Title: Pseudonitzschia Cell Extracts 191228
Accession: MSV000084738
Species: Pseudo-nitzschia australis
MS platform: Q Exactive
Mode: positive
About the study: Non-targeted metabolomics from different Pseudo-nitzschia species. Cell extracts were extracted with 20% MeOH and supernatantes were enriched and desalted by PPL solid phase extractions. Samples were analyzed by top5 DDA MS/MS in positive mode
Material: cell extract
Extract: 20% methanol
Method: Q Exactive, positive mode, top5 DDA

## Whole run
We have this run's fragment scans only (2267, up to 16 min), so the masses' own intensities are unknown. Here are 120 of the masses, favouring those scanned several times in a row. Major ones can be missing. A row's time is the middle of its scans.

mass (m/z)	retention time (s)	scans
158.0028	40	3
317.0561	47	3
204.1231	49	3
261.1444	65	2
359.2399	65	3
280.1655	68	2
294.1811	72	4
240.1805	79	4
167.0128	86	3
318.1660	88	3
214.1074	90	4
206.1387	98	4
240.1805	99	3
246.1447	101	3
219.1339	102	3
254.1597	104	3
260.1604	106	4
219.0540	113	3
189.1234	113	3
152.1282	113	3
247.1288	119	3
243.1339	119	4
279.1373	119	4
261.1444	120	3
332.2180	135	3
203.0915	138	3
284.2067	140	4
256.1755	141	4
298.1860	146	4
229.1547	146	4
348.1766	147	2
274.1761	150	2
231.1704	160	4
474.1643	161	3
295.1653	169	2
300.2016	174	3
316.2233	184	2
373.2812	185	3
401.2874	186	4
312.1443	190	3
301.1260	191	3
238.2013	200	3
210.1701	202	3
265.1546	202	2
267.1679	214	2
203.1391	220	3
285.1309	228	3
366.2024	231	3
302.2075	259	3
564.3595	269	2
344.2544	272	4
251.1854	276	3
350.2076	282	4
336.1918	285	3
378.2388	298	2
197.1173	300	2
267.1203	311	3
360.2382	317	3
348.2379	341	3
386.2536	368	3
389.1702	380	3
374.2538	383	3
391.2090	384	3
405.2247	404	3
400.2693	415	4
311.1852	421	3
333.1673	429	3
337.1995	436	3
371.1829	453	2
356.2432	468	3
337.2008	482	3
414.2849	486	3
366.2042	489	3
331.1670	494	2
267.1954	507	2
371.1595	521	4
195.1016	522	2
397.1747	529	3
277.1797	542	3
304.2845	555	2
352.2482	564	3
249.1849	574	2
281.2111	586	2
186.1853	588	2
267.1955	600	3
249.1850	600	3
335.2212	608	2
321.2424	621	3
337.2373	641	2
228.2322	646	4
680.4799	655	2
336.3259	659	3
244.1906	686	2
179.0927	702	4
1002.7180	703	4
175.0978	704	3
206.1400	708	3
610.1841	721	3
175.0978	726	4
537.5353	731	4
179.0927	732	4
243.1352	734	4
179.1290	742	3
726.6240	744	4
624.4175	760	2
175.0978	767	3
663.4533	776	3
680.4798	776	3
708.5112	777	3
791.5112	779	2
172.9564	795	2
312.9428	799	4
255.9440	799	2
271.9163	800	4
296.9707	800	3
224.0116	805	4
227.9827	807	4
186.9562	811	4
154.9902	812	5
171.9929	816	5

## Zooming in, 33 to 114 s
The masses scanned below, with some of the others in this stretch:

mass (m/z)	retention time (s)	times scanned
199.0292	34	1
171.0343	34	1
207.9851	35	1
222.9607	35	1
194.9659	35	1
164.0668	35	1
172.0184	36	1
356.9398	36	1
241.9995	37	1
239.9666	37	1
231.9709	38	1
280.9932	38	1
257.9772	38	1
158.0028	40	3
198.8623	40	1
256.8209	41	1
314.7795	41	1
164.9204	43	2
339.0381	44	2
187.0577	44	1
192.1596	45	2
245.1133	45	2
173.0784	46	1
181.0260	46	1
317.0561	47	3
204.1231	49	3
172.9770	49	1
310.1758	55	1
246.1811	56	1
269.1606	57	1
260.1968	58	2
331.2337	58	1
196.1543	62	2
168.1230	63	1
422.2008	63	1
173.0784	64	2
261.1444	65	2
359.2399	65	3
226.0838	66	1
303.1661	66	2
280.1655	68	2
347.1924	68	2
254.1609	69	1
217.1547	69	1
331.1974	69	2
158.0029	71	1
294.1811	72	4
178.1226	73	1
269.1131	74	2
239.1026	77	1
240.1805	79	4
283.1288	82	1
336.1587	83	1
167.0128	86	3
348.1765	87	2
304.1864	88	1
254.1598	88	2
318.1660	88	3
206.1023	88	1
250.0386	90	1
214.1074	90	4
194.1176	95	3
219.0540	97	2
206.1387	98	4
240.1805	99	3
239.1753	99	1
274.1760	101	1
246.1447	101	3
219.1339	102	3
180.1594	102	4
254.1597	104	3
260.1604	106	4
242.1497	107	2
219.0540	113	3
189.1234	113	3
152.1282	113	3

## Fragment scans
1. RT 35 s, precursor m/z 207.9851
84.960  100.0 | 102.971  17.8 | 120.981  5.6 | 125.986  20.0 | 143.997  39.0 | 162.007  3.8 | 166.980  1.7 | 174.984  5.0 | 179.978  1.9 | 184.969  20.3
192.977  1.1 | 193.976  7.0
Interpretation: Reads as inorganic or metal-containing ion. (p = 0.80)

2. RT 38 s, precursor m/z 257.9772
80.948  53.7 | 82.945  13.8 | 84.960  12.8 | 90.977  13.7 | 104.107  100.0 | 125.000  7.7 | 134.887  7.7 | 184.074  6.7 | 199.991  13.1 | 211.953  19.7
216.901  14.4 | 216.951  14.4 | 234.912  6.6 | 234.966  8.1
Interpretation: No confident formula. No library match.

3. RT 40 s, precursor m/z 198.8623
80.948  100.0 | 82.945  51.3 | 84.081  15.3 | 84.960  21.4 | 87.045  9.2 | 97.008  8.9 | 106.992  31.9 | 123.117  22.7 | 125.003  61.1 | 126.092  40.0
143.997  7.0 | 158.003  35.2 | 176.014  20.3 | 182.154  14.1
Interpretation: Reads as inorganic or metal-containing ion. A better scan would help confirm this. (p = 0.78)

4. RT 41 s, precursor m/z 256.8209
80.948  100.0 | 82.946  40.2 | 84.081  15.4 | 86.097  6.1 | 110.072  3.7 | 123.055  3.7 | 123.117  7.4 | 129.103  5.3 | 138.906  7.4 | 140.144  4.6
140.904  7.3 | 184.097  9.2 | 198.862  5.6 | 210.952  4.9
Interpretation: Reads as inorganic or metal-containing ion. (p = 0.80)

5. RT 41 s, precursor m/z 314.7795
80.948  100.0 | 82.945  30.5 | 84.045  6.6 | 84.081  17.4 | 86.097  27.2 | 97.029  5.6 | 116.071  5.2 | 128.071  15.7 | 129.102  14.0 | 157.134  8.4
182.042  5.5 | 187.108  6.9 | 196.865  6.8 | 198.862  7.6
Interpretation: Small ions: 97.029 C5H5O2+, 86.097 C5H12N+, 84.081 C5H10N+, 84.045 C4H6NO+. Possible markers: 86.097 (leucine or isoleucine immonium), 84.081 (lysine or pipecolate immonium). No confident formula. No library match.

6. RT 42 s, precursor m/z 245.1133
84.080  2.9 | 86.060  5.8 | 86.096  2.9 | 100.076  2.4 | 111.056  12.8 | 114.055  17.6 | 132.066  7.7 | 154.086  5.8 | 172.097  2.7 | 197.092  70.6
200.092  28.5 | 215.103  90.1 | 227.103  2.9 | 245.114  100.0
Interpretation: Tentative composition C10H17N2O5+. A better scan would help confirm this. (p = 0.75).
Peaks: m/z 86.060 C4H8NO+ loss of C6H9NO4 | m/z 111.056 C5H7N2O+ loss of C5H10O4 | m/z 114.055 C5H8NO2+ loss of C5H9NO3 | m/z 132.066 C5H10NO3+ loss of C5H7NO2 | m/z 154.086 C8H12NO2+ loss of C2H5NO3 | m/z 197.092 C9H13N2O3+ loss of CH4O2 | m/z 200.092 C9H14NO4+ loss of CH3NO | m/z 215.103 C9H15N2O4+ loss of CH2O | m/z 245.114 precursor

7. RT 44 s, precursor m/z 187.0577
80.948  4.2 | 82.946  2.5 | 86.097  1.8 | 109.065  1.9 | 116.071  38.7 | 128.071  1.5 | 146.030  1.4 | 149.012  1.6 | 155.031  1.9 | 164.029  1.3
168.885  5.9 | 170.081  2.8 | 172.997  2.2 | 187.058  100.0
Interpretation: Tentative composition C6H12NaO5+. The call may need more than this one scan.

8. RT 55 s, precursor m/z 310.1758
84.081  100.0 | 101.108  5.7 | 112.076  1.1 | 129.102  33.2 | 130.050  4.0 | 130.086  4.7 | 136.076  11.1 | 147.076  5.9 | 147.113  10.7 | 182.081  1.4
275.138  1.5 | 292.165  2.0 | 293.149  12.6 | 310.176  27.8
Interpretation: Tentatively H-Lys-Tyr-OH, NCCCCC(N)C(=O)NC(Cc1ccc(O)cc1)C(=O)O or a related isomer (C15H23N3O4, [M+H]+). (p = 0.57). Class: Carboxylic acids and derivatives.
Peaks: m/z 84.081 C5H10N+ | m/z 101.108 C5H13N2+ | m/z 129.102 C6H13N2O+ loss of C9H11NO3 | m/z 130.086 C6H12NO2+ loss of C9H12N2O2 | m/z 136.076 C8H10NO+ loss of C7H14N2O3 | m/z 147.076 C5H11N2O3+ loss of C10H13NO | m/z 147.113 C6H15N2O2+ loss of C9H9NO2 | m/z 293.149 C15H21N2O4+ loss of NH3 | m/z 310.176 precursor

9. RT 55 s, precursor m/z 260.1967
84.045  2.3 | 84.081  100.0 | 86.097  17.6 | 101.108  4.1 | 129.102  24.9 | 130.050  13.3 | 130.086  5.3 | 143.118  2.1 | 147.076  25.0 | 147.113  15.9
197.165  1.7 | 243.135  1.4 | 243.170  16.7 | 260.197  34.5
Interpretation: Tentatively H-Lys-Leu-OH, CC(C)CC(NC(=O)C(N)CCCCN)C(=O)O or a related isomer (C12H25N3O3, [M+H]+). (p = 0.56).
Peaks: m/z 84.081 C5H10N+ loss of C7H16N2O3 | m/z 86.097 C5H12N+ loss of C7H14N2O3 | m/z 101.108 C5H13N2+ loss of C7H13NO3 | m/z 129.102 C6H13N2O+ loss of C6H13NO2 | m/z 130.050 C5H8NO3+ loss of C7H18N2 | m/z 130.086 C6H12NO2+ loss of C6H14N2O | m/z 147.076 C5H11N2O3+ loss of C7H15N | m/z 147.113 C6H15N2O2+ loss of C6H11NO | m/z 243.170 C12H23N2O3+ loss of NH3 | m/z 260.197 precursor

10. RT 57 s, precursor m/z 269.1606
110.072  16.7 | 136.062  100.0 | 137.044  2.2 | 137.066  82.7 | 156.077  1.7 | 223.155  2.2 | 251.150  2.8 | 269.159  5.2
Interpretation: Small ions: 110.072 C5H8N3+. Possible markers: 110.072 (histidine immonium). No confident formula. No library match.

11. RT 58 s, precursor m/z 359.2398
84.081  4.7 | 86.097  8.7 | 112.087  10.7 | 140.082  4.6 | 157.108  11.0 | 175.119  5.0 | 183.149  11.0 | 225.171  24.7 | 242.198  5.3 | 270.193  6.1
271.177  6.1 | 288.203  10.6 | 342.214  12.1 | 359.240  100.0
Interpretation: C15H31N6O4+; most likely C15H30N6O4 as [M+H]+. No structure assigned. (p = 0.89).
Chance of each structure for C15H30N6O4 [M+H]+: Arg-Leu-Ala, CC(C)CC(NC(=O)C(N)CCCN=C(N)N)C(=O)NC(C)C(=O)O: 16% | Arg-Ile-Ala, CCC(C)C(NC(=O)C(N)CCCN=C(N)N)C(=O)NC(C)C(=O)O: 9% | not listed: 75%
Peaks: m/z 84.081 C5H10N+ | m/z 86.097 C5H12N+ | m/z 112.087 C5H10N3+ | m/z 140.082 C6H10N3O+ | m/z 157.108 C6H13N4O+ | m/z 175.119 C6H15N4O2+ loss of C9H16N2O2 | m/z 183.149 C10H19N2O+ loss of C5H12N4O3 | m/z 225.171 C11H21N4O+ loss of C4H10N2O3 | m/z 242.198 C11H24N5O+ loss of C4H7NO3 | m/z 270.193 C12H24N5O2+ loss of C3H7NO2 | m/z 271.177 C12H23N4O3+ loss of C3H8N2O | m/z 288.203 C12H26N5O3+ loss of C3H5NO | m/z 342.214 C15H28N5O4+ loss of NH3 | m/z 359.240 precursor

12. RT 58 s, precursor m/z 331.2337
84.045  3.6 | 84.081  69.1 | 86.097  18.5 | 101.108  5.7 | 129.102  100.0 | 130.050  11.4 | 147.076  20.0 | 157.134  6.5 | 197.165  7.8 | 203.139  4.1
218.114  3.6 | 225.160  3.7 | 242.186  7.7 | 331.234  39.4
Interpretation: Tentatively Lys-Ala-Leu, CC(C)CC(NC(=O)C(C)NC(=O)C(N)CCCCN)C(=O)O or a related isomer (C15H30N4O4, [M+H]+). (p = 0.52).
Peaks: m/z 84.081 C5H10N+ | m/z 86.097 C5H12N+ | m/z 101.108 C5H13N2+ | m/z 129.102 C6H13N2O+ | m/z 130.050 C5H8NO3+ | m/z 147.076 C5H11N2O3+ loss of C10H20N2O | m/z 157.134 C8H17N2O+ loss of C7H14N2O3 | m/z 197.165 C11H21N2O+ loss of C4H10N2O3 | m/z 203.139 C9H19N2O3+ loss of C6H12N2O | m/z 242.186 C12H24N3O2+ loss of C3H7NO2 | m/z 331.234 precursor

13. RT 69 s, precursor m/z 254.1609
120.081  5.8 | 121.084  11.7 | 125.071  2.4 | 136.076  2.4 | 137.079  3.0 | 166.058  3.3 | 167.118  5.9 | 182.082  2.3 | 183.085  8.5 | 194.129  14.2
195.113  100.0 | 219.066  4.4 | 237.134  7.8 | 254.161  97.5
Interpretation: Tentatively Verpacamide A, NC(N)=NCCCC1NC(=O)C2CCCN2C1=O or a related isomer (C11H19N5O2, [M+H]+). (p = 0.58). Class: Carboxylic acids and derivatives.
Peaks: m/z 120.081 C8H10N+ loss of C3H10N4O2 | m/z 167.118 C9H15N2O+ loss of C2H5N3O | m/z 194.129 C10H16N3O+ loss of CH4N2O | m/z 195.113 C10H15N2O2+ loss of CH5N3 | m/z 254.161 precursor

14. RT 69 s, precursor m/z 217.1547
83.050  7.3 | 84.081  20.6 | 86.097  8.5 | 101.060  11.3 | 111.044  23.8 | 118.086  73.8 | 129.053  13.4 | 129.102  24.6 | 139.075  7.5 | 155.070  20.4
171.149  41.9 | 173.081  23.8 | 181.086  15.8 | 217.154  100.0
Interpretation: C10H21N2O3+; most likely C10H20N2O3 as [M+H]+. No structure assigned. (p = 0.78).
Peaks: m/z 83.050 C5H7O+ loss of C5H14N2O2 | m/z 84.081 C5H10N+ loss of C5H11NO3 | m/z 86.097 C5H12N+ loss of C5H9NO3 | m/z 101.060 C5H9O2+ loss of C5H12N2O | m/z 111.044 C6H7O2+ | m/z 118.086 C5H12NO2+ loss of C5H9NO | m/z 129.102 C6H13N2O+ loss of C4H8O2 | m/z 171.149 C9H19N2O+ loss of CH2O2 | m/z 217.154 precursor

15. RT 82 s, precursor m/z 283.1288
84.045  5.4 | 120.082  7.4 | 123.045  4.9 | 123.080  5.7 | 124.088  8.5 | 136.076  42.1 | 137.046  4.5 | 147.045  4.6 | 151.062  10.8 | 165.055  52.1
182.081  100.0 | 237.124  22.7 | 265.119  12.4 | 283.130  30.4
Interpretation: Tentatively Thr-Tyr, CC(O)C(N)C(=O)NC(Cc1ccc(O)cc1)C(=O)O or a related isomer (C13H18N2O5, [M+H]+). (p = 0.66).
Peaks: m/z 84.045 C4H6NO+ loss of C9H13NO4 | m/z 120.082 C8H10N+ loss of C5H9NO5 | m/z 123.045 C7H7O2+ loss of C6H12N2O3 | m/z 123.080 C8H11O+ loss of C5H8N2O4 | m/z 136.076 C8H10NO+ loss of C5H9NO4 | m/z 147.045 C9H7O2+ loss of C4H12N2O3 | m/z 165.055 C9H9O3+ loss of C4H10N2O2 | m/z 182.081 C9H12NO3+ loss of C4H7NO2 | m/z 237.124 C12H17N2O3+ loss of CH2O2 | m/z 265.119 C13H17N2O4+ loss of H2O | m/z 283.130 precursor

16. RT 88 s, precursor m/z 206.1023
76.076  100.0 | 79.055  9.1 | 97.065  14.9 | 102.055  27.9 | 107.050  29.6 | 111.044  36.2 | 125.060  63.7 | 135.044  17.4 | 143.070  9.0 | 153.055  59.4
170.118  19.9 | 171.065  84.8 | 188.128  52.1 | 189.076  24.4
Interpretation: Tentative composition C8H16NO5+. (p = 0.59).
Peaks: m/z 79.055 C6H7+ | m/z 97.065 C6H9O+ loss of C2H7NO4 | m/z 107.050 C7H7O+ | m/z 111.044 C6H7O2+ | m/z 125.060 C7H9O2+ | m/z 135.044 C8H7O2+ | m/z 143.070 C7H11O3+ loss of CH5NO2 | m/z 153.055 C8H9O3+ loss of 2 H2O + NH3 | m/z 171.065 C8H11O4+ loss of H2O + NH3 | m/z 189.076 C8H13O5+ loss of NH3

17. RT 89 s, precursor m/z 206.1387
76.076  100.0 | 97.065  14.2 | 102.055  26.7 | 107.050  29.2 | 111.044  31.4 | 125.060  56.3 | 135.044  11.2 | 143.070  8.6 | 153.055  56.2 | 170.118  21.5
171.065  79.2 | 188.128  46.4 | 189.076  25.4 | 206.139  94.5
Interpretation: Tentatively Dexpanthenol, CC(C)(CO)C(O)C(=O)NCCCO or a related isomer (C9H19NO4, [M+H]+). (p = 0.55).
Chance of each structure for C9H19NO4 [M+H]+: Dexpanthenol, CC(C)(CO)C(O)C(=O)NCCCO: 25% | CC(O)CNC(=O)C(O)C(C)(C)CO (in silico): 3% | not listed: 72%
Peaks: m/z 76.076 C3H10NO+ loss of C6H10O3 | m/z 97.065 C6H9O+ | m/z 102.055 C4H8NO2+ loss of C5H12O2 | m/z 107.050 C7H7O+ | m/z 111.044 C6H7O2+ | m/z 125.060 C7H9O2+ | m/z 143.070 C7H11O3+ | m/z 170.118 C9H16NO2+ loss of 2 H2O | m/z 188.128 C9H18NO3+ loss of H2O | m/z 206.139 precursor

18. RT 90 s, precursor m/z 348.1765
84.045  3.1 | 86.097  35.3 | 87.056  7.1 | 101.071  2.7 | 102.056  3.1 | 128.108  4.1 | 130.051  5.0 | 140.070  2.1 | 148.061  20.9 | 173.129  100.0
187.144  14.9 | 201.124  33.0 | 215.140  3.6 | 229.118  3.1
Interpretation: C14H26N3O7+; most likely C14H25N3O7 as [M+H]+. No structure assigned. (p = 0.99).
Chance of each structure for C14H25N3O7 [M+H]+: Leu-Ser-Glu, CC(C)CC(N)C(=O)NC(CO)C(=O)NC(CCC(=O)O)C(=O)O: 17% | not listed: 83%
Peaks: m/z 86.097 C5H12N+ | m/z 87.056 C3H7N2O+ | m/z 128.108 C7H14NO+ | m/z 130.051 C5H8NO3+ | m/z 148.061 C5H10NO4+ | m/z 173.129 C8H17N2O2+ loss of C6H9NO5 | m/z 187.144 C9H19N2O2+ loss of C5H7NO5 | m/z 201.124 C9H17N2O3+ loss of C5H9NO4

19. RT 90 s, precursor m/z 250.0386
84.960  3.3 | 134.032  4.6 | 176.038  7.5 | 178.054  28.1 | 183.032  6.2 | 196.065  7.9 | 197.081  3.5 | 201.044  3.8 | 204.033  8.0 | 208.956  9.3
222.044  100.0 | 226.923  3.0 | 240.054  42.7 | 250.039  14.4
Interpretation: Reads as calcium adduct ion (CaC10H12NO4+). (p = 0.94)

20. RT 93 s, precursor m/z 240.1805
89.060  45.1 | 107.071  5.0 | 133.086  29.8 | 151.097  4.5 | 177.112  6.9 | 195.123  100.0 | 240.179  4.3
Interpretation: Likely 3,6,9,12-Tetraoxatetradecan-1-ol, CCOCCOCCOCCOCCO (C10H22O5, [M+NH4]+). (p = 0.73). Class: Organooxygen compounds.
Chance of each structure for C10H22O5 [M+NH4]+: 3,6,9,12-Tetraoxatetradecan-1-ol, CCOCCOCCOCCOCCO: 73% | not listed: 27%
Peaks: m/z 89.060 C4H9O2+ | m/z 107.071 C4H11O3+ (*OCCOCCO) | m/z 151.097 C6H15O4+ (*OCCOCCOCCO) | m/z 177.112 C8H17O4+ | m/z 195.123 C8H19O5+ loss of C2H7N | m/z 240.179 precursor

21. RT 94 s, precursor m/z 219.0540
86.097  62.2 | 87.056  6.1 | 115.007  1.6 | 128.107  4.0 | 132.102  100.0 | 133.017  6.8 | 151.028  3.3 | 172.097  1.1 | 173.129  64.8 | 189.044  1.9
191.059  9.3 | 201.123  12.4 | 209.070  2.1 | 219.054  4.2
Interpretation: Small ions: 87.056 C3H7N2O+, 86.097 C5H12N+. Possible markers: 86.097 (leucine or isoleucine immonium). No confident formula. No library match.

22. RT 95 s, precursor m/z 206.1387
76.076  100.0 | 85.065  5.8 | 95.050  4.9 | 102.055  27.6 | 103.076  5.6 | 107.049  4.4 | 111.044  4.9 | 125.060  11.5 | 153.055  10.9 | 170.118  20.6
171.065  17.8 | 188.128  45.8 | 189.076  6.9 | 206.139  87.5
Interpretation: Likely Dexpanthenol, CC(C)(CO)C(O)C(=O)NCCCO (C9H19NO4, [M+H]+). (p = 0.82). Class: Fatty Acyls.
Chance of each structure for C9H19NO4 [M+H]+: Dexpanthenol, CC(C)(CO)C(O)C(=O)NCCCO: 82% | not listed: 18%
Peaks: m/z 76.076 C3H10NO+ loss of C6H10O3 | m/z 85.065 C5H9O+ loss of C4H11NO3 | m/z 95.050 C6H7O+ | m/z 102.055 C4H8NO2+ (*C(=O)NCCCO) | m/z 103.076 C5H11O2+ (*C(O)C(C)(C)CO) | m/z 107.049 C7H7O+ | m/z 111.044 C6H7O2+ | m/z 125.060 C7H9O2+ | m/z 170.118 C9H16NO2+ loss of 2 H2O | m/z 188.128 C9H18NO3+ loss of H2O | m/z 206.139 precursor

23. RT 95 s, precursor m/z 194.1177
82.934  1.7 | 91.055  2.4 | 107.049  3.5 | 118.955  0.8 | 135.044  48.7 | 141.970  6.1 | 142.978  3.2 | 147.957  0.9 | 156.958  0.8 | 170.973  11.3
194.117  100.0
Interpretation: Tentative composition C11H16NO2+. The call may need more than this one scan. (p = 0.76).
Peaks: m/z 91.055 C7H7+ loss of C4H9NO2 | m/z 107.049 C7H7O+ loss of C4H9NO | m/z 135.044 C8H7O2+ loss of C3H9N | m/z 194.117 precursor

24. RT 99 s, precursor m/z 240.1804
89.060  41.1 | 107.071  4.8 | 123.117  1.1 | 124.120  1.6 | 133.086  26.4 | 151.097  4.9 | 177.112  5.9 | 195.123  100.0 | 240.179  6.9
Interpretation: Likely 3,6,9,12-Tetraoxatetradecan-1-ol, CCOCCOCCOCCOCCO (C10H22O5, [M+NH4]+). (p = 0.73). Class: Organooxygen compounds.
Chance of each structure for C10H22O5 [M+NH4]+: 3,6,9,12-Tetraoxatetradecan-1-ol, CCOCCOCCOCCOCCO: 73% | not listed: 27%
Peaks: m/z 89.060 C4H9O2+ | m/z 107.071 C4H11O3+ (*OCCOCCO) | m/z 151.097 C6H15O4+ (*OCCOCCOCCO) | m/z 177.112 C8H17O4+ | m/z 195.123 C8H19O5+ loss of C2H7N | m/z 240.179 precursor

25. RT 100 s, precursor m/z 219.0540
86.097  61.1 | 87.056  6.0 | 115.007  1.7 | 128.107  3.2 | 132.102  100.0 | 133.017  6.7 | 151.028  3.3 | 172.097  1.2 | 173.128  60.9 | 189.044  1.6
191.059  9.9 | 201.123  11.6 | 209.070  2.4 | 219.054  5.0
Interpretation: Reads as calcium adduct ion (CaC7H15O5+). A better scan would help confirm this. (p = 0.95)

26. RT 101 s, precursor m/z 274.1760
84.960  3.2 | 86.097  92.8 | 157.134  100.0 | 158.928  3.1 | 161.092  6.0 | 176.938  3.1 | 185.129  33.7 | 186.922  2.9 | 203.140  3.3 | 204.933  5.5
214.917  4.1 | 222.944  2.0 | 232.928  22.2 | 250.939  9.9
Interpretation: C12H24N3O4+; most likely C12H23N3O4 as [M+H]+. No structure assigned. (p = 1.00).
Chance of each structure for C12H23N3O4 [M+H]+: Leu-Ala-Ala, CC(C)CC(N)C(=O)NC(C)C(=O)NC(C)C(=O)O: 27% | Ile-Ala-Ala, CCC(C)C(N)C(=O)NC(C)C(=O)NC(C)C(=O)O: 11% | Ala-Ile-Ala, CCC(C)C(NC(=O)C(C)N)C(=O)NC(C)C(=O)O: 6% | Ala-Leu-Ala, CC(C)CC(NC(=O)C(C)N)C(=O)NC(C)C(=O)O: 4% | not listed: 52%
Peaks: m/z 86.097 C5H12N+ loss of C7H12N2O4 | m/z 157.134 C8H17N2O+ loss of C4H7NO3 | m/z 161.092 C6H13N2O3+ loss of C6H11NO | m/z 185.129 C9H17N2O2+ loss of C3H7NO2

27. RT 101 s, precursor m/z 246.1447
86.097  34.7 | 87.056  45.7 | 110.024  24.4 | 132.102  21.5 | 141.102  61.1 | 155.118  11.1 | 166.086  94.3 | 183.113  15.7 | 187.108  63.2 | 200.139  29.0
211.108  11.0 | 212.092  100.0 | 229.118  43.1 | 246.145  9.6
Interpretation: C10H20N3O4+; most likely C10H19N3O4 as [M+H]+. No structure assigned. (p = 0.99).
Chance of each structure for C10H19N3O4 [M+H]+: Asparaginyl-Isoleucine, CCC(C)C(NC(=O)C(N)CC(N)=O)C(=O)O: 18% | Asn-Leu, CC(C)CC(NC(=O)C(N)CC(N)=O)C(=O)O: 4% | not listed: 78%
Peaks: m/z 86.097 C5H12N+ loss of C5H8N2O4 | m/z 87.056 C3H7N2O+ loss of C7H13NO3 | m/z 110.024 C5H4NO2+ | m/z 132.102 C6H14NO2+ loss of C4H6N2O2 | m/z 141.102 C7H13N2O+ loss of C3H7NO3 | m/z 155.118 C8H15N2O+ loss of C2H5NO3 | m/z 166.086 C9H12NO2+ | m/z 183.113 C9H15N2O2+ loss of CH5NO2 | m/z 187.108 C8H15N2O3+ loss of C2H5NO | m/z 200.139 C9H18N3O2+ loss of CH2O2 | m/z 211.108 C10H15N2O3+ loss of H2O + NH3 | m/z 229.118 C10H17N2O4+ loss of NH3 | m/z 246.145 precursor

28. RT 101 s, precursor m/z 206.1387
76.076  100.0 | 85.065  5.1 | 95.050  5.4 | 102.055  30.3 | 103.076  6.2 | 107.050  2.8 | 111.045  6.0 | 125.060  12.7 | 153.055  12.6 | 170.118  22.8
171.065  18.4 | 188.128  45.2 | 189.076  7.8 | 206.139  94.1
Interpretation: Likely Dexpanthenol, CC(C)(CO)C(O)C(=O)NCCCO (C9H19NO4, [M+H]+). (p = 0.82).
Chance of each structure for C9H19NO4 [M+H]+: Dexpanthenol, CC(C)(CO)C(O)C(=O)NCCCO: 82% | not listed: 18%
Peaks: m/z 76.076 C3H10NO+ loss of C6H10O3 | m/z 85.065 C5H9O+ loss of C4H11NO3 | m/z 95.050 C6H7O+ | m/z 102.055 C4H8NO2+ (*C(=O)NCCCO) | m/z 103.076 C5H11O2+ (*C(O)C(C)(C)CO) | m/z 111.045 C6H7O2+ | m/z 125.060 C7H9O2+ | m/z 170.118 C9H16NO2+ loss of 2 H2O | m/z 188.128 C9H18NO3+ loss of H2O | m/z 206.139 precursor

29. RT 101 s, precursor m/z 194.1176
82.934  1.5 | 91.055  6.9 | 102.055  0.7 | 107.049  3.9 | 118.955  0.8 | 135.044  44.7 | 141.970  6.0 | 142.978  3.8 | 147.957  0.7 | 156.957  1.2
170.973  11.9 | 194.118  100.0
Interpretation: Ion formula C11H16NO2+; adduct and structure open. A better scan would help confirm this. (p = 0.98).
Peaks: m/z 91.055 C7H7+ loss of C4H9NO2 | m/z 107.049 C7H7O+ loss of C4H9NO | m/z 135.044 C8H7O2+ loss of C3H9N | m/z 194.118 precursor

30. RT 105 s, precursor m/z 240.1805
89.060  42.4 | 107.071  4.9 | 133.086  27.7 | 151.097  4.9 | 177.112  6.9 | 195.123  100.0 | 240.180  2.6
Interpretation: Likely 3,6,9,12-Tetraoxatetradecan-1-ol, CCOCCOCCOCCOCCO (C10H22O5, [M+NH4]+). (p = 0.73).
Chance of each structure for C10H22O5 [M+NH4]+: 3,6,9,12-Tetraoxatetradecan-1-ol, CCOCCOCCOCCOCCO: 73% | not listed: 27%
Peaks: m/z 89.060 C4H9O2+ | m/z 107.071 C4H11O3+ (*OCCOCCO) | m/z 151.097 C6H15O4+ (*OCCOCCOCCO) | m/z 177.112 C8H17O4+ | m/z 195.123 C8H19O5+ loss of C2H7N | m/z 240.180 precursor

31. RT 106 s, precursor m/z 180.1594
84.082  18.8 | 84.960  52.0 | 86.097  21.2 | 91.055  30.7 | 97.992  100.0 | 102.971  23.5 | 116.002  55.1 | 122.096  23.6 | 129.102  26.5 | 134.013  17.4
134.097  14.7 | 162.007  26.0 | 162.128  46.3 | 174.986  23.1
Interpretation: No confident formula. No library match.

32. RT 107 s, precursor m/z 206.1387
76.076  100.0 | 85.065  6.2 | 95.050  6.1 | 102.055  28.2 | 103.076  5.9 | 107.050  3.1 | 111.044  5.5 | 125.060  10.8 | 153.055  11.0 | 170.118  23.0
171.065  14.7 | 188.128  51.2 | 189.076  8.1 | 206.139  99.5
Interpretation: Likely Dexpanthenol, CC(C)(CO)C(O)C(=O)NCCCO (C9H19NO4, [M+H]+). (p = 0.83).
Chance of each structure for C9H19NO4 [M+H]+: Dexpanthenol, CC(C)(CO)C(O)C(=O)NCCCO: 83% | not listed: 17%
Peaks: m/z 76.076 C3H10NO+ loss of C6H10O3 | m/z 85.065 C5H9O+ loss of C4H11NO3 | m/z 95.050 C6H7O+ | m/z 102.055 C4H8NO2+ (*C(=O)NCCCO) | m/z 103.076 C5H11O2+ (*C(O)C(C)(C)CO) | m/z 111.044 C6H7O2+ | m/z 125.060 C7H9O2+ | m/z 170.118 C9H16NO2+ loss of 2 H2O | m/z 188.128 C9H18NO3+ loss of H2O | m/z 206.139 precursor

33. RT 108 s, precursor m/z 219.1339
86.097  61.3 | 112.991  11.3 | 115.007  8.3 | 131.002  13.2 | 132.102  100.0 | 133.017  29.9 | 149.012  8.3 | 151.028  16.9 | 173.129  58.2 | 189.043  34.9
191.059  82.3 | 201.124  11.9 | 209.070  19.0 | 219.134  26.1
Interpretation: Likely Serylleucine, CC(C)CC(NC(=O)C(N)CO)C(=O)O or a close isomer (C9H18N2O4, [M+H]+). (p = 0.75).
Chance of each structure for C9H18N2O4 [M+H]+: Serylleucine, CC(C)CC(NC(=O)C(N)CO)C(=O)O: 43% | not listed: 57%
Peaks: m/z 86.097 C5H12N+ loss of C4H7NO4 | m/z 132.102 C6H14NO2+ loss of C3H5NO2 | m/z 173.129 C8H17N2O2+ loss of CH2O2 | m/z 201.124 C9H17N2O3+ loss of H2O | m/z 219.134 precursor

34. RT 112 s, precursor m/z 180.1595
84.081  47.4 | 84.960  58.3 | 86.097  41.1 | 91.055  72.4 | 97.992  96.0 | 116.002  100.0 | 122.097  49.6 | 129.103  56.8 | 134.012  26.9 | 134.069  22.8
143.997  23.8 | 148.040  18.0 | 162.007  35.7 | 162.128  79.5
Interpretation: No confident formula. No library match.

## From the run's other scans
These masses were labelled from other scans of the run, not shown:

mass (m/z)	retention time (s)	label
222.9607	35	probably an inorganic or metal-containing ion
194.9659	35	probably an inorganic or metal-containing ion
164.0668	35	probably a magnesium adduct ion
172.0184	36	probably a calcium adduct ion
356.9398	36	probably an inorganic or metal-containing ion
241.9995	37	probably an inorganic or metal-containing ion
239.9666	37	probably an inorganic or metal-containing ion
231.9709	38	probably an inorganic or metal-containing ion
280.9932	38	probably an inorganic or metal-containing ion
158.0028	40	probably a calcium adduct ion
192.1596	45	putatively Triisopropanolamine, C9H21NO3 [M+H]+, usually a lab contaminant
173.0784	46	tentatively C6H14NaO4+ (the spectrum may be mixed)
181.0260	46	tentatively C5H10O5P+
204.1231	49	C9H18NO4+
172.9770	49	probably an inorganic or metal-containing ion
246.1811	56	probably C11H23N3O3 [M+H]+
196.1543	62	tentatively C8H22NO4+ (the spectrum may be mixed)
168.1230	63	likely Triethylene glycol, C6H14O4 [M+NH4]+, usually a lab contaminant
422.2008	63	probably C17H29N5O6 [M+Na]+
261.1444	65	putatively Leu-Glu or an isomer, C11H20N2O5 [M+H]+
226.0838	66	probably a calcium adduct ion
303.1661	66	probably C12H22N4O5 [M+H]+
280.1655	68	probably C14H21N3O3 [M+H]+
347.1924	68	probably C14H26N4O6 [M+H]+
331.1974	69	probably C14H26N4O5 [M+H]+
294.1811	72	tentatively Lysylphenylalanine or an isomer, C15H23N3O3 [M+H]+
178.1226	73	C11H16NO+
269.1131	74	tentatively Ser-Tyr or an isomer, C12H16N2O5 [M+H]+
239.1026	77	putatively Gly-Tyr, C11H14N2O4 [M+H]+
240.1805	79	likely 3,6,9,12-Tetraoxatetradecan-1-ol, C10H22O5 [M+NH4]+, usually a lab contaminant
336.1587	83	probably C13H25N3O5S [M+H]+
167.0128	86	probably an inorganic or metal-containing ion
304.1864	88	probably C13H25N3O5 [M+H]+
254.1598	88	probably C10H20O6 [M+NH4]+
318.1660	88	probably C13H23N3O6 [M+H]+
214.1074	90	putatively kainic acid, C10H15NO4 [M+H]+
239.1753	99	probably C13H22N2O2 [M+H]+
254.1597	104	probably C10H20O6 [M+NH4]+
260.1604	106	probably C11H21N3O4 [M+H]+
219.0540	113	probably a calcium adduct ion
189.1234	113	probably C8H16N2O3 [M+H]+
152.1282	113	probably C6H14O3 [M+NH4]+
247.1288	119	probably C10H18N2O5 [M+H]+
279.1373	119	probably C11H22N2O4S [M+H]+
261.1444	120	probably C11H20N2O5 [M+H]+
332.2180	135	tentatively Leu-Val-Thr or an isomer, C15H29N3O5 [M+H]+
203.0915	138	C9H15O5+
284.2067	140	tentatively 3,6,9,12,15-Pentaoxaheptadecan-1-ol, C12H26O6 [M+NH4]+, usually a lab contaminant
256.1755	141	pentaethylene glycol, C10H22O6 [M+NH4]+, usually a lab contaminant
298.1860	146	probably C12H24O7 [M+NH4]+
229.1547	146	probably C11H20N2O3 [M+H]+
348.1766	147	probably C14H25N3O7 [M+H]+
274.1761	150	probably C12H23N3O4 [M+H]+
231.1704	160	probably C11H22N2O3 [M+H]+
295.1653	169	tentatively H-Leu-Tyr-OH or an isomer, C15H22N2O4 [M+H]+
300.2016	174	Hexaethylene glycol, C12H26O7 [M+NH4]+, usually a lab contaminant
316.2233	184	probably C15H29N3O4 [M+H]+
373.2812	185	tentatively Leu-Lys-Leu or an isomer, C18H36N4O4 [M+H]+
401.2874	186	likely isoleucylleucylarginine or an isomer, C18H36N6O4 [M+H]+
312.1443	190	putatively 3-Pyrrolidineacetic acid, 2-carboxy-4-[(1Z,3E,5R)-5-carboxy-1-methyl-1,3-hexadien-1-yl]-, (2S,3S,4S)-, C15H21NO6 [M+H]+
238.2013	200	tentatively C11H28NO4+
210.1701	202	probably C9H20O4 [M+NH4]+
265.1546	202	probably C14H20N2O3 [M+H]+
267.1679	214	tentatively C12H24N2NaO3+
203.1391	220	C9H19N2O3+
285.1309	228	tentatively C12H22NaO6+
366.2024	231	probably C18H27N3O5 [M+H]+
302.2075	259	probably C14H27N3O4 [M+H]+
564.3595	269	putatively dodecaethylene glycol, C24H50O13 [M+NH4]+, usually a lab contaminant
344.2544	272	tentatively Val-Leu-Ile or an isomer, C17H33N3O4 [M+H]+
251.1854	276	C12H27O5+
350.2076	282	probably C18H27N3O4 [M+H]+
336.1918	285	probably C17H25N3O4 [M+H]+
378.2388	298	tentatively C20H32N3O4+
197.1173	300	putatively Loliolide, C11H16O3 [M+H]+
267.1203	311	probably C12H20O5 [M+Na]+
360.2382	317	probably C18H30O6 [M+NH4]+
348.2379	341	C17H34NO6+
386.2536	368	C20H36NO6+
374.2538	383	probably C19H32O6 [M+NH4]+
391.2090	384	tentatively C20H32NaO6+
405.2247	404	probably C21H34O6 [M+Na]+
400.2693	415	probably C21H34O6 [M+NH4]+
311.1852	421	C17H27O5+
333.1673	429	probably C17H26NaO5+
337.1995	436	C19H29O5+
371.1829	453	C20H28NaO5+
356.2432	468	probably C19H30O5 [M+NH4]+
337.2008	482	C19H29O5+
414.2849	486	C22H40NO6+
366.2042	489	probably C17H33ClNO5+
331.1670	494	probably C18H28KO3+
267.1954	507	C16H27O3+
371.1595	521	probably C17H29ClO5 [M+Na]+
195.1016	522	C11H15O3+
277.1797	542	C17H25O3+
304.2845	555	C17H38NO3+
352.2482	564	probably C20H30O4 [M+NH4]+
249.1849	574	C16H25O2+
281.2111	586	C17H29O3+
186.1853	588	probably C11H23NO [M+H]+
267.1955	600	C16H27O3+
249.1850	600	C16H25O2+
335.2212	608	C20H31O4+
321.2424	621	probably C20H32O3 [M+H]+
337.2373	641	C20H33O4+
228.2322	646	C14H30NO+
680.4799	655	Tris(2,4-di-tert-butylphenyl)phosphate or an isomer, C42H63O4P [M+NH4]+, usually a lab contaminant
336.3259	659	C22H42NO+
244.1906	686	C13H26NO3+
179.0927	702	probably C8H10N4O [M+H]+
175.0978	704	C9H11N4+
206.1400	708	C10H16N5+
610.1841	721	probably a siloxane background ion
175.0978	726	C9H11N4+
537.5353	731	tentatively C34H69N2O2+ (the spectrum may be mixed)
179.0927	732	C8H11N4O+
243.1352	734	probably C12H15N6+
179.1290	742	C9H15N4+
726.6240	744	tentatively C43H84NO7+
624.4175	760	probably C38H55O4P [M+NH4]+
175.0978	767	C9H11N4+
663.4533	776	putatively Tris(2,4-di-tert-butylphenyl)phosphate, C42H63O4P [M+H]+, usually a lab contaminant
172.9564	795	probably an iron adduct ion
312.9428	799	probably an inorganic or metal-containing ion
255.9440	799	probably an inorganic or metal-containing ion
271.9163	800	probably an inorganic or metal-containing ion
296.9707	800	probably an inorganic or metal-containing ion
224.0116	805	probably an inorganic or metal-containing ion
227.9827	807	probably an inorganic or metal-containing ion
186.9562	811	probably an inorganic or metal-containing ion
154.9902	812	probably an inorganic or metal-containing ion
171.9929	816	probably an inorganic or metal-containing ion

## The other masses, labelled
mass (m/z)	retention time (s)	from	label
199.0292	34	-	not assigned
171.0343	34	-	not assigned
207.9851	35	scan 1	probably an inorganic or metal-containing ion
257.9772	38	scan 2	not assigned
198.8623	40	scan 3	probably an inorganic or metal-containing ion
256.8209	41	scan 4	probably an inorganic or metal-containing ion
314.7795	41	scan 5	not assigned
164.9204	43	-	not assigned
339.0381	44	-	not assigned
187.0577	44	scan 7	tentatively C6H12NaO5+
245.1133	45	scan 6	tentatively C10H17N2O5+
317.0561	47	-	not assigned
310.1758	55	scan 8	tentatively H-Lys-Tyr-OH or an isomer, C15H23N3O4 [M+H]+
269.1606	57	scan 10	not assigned
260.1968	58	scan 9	tentatively H-Lys-Leu-OH or an isomer, C12H25N3O3 [M+H]+
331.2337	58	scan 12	tentatively Lys-Ala-Leu or an isomer, C15H30N4O4 [M+H]+
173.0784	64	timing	probably [M+Na]+ of the molecule that gives 168.1230 (likely Triethylene glycol), usually a lab contaminant
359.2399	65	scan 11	probably C15H30N6O4 [M+H]+
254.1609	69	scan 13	tentatively Verpacamide A or an isomer, C11H19N5O2 [M+H]+
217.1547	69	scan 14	probably C10H20N2O3 [M+H]+
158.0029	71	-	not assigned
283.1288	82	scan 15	tentatively Thr-Tyr or an isomer, C13H18N2O5 [M+H]+
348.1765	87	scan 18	probably C14H25N3O7 [M+H]+
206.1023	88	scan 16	tentatively C8H16NO5+
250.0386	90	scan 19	probably a calcium adduct ion
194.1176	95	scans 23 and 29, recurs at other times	tentatively C11H16NO2+ (perhaps background, or a peak's tail)
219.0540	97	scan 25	probably a calcium adduct ion
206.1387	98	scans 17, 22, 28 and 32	likely Dexpanthenol, C9H19NO4 [M+H]+
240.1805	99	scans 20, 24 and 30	likely 3,6,9,12-Tetraoxatetradecan-1-ol, C10H22O5 [M+NH4]+, usually a lab contaminant
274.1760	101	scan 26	probably C12H23N3O4 [M+H]+
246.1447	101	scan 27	probably C10H19N3O4 [M+H]+
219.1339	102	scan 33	likely Serylleucine or an isomer, C9H18N2O4 [M+H]+
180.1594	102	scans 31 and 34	not assigned
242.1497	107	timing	probably [M+H-H2O]+ of the molecule that gives 260.1604 (C11H21N3O4)
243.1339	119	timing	probably [M+H-H2O]+ of the molecule that gives 261.1444 (C11H20N2O5)
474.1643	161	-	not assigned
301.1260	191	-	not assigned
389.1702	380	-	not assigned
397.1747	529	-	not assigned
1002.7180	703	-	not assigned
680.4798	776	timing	probably [M+NH4]+ of the molecule that gives 663.4533 (putatively Tris(2,4-di-tert-butylphenyl)phosphate), usually a lab contaminant
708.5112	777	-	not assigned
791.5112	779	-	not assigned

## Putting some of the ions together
- At 63 s, 2 masses probably come from one molecule, likely Triethylene glycol (C6H14O4), usually a lab contaminant: 168.1230 [M+NH4]+ and 173.0784 [M+Na]+.
- At 106 s, 2 masses probably come from one molecule, C11H21N3O4: 260.1604 [M+H]+ and 242.1497 [M+H-H2O]+.
- At 120 s, 2 masses probably come from one molecule, C11H20N2O5: 261.1444 [M+H]+ and 243.1339 [M+H-H2O]+.
- At 776 s, 2 masses probably come from one molecule, putatively Tris(2,4-di-tert-butylphenyl)phosphate (C42H63O4P), usually a lab contaminant: 663.4533 [M+H]+ and 680.4798 [M+NH4]+.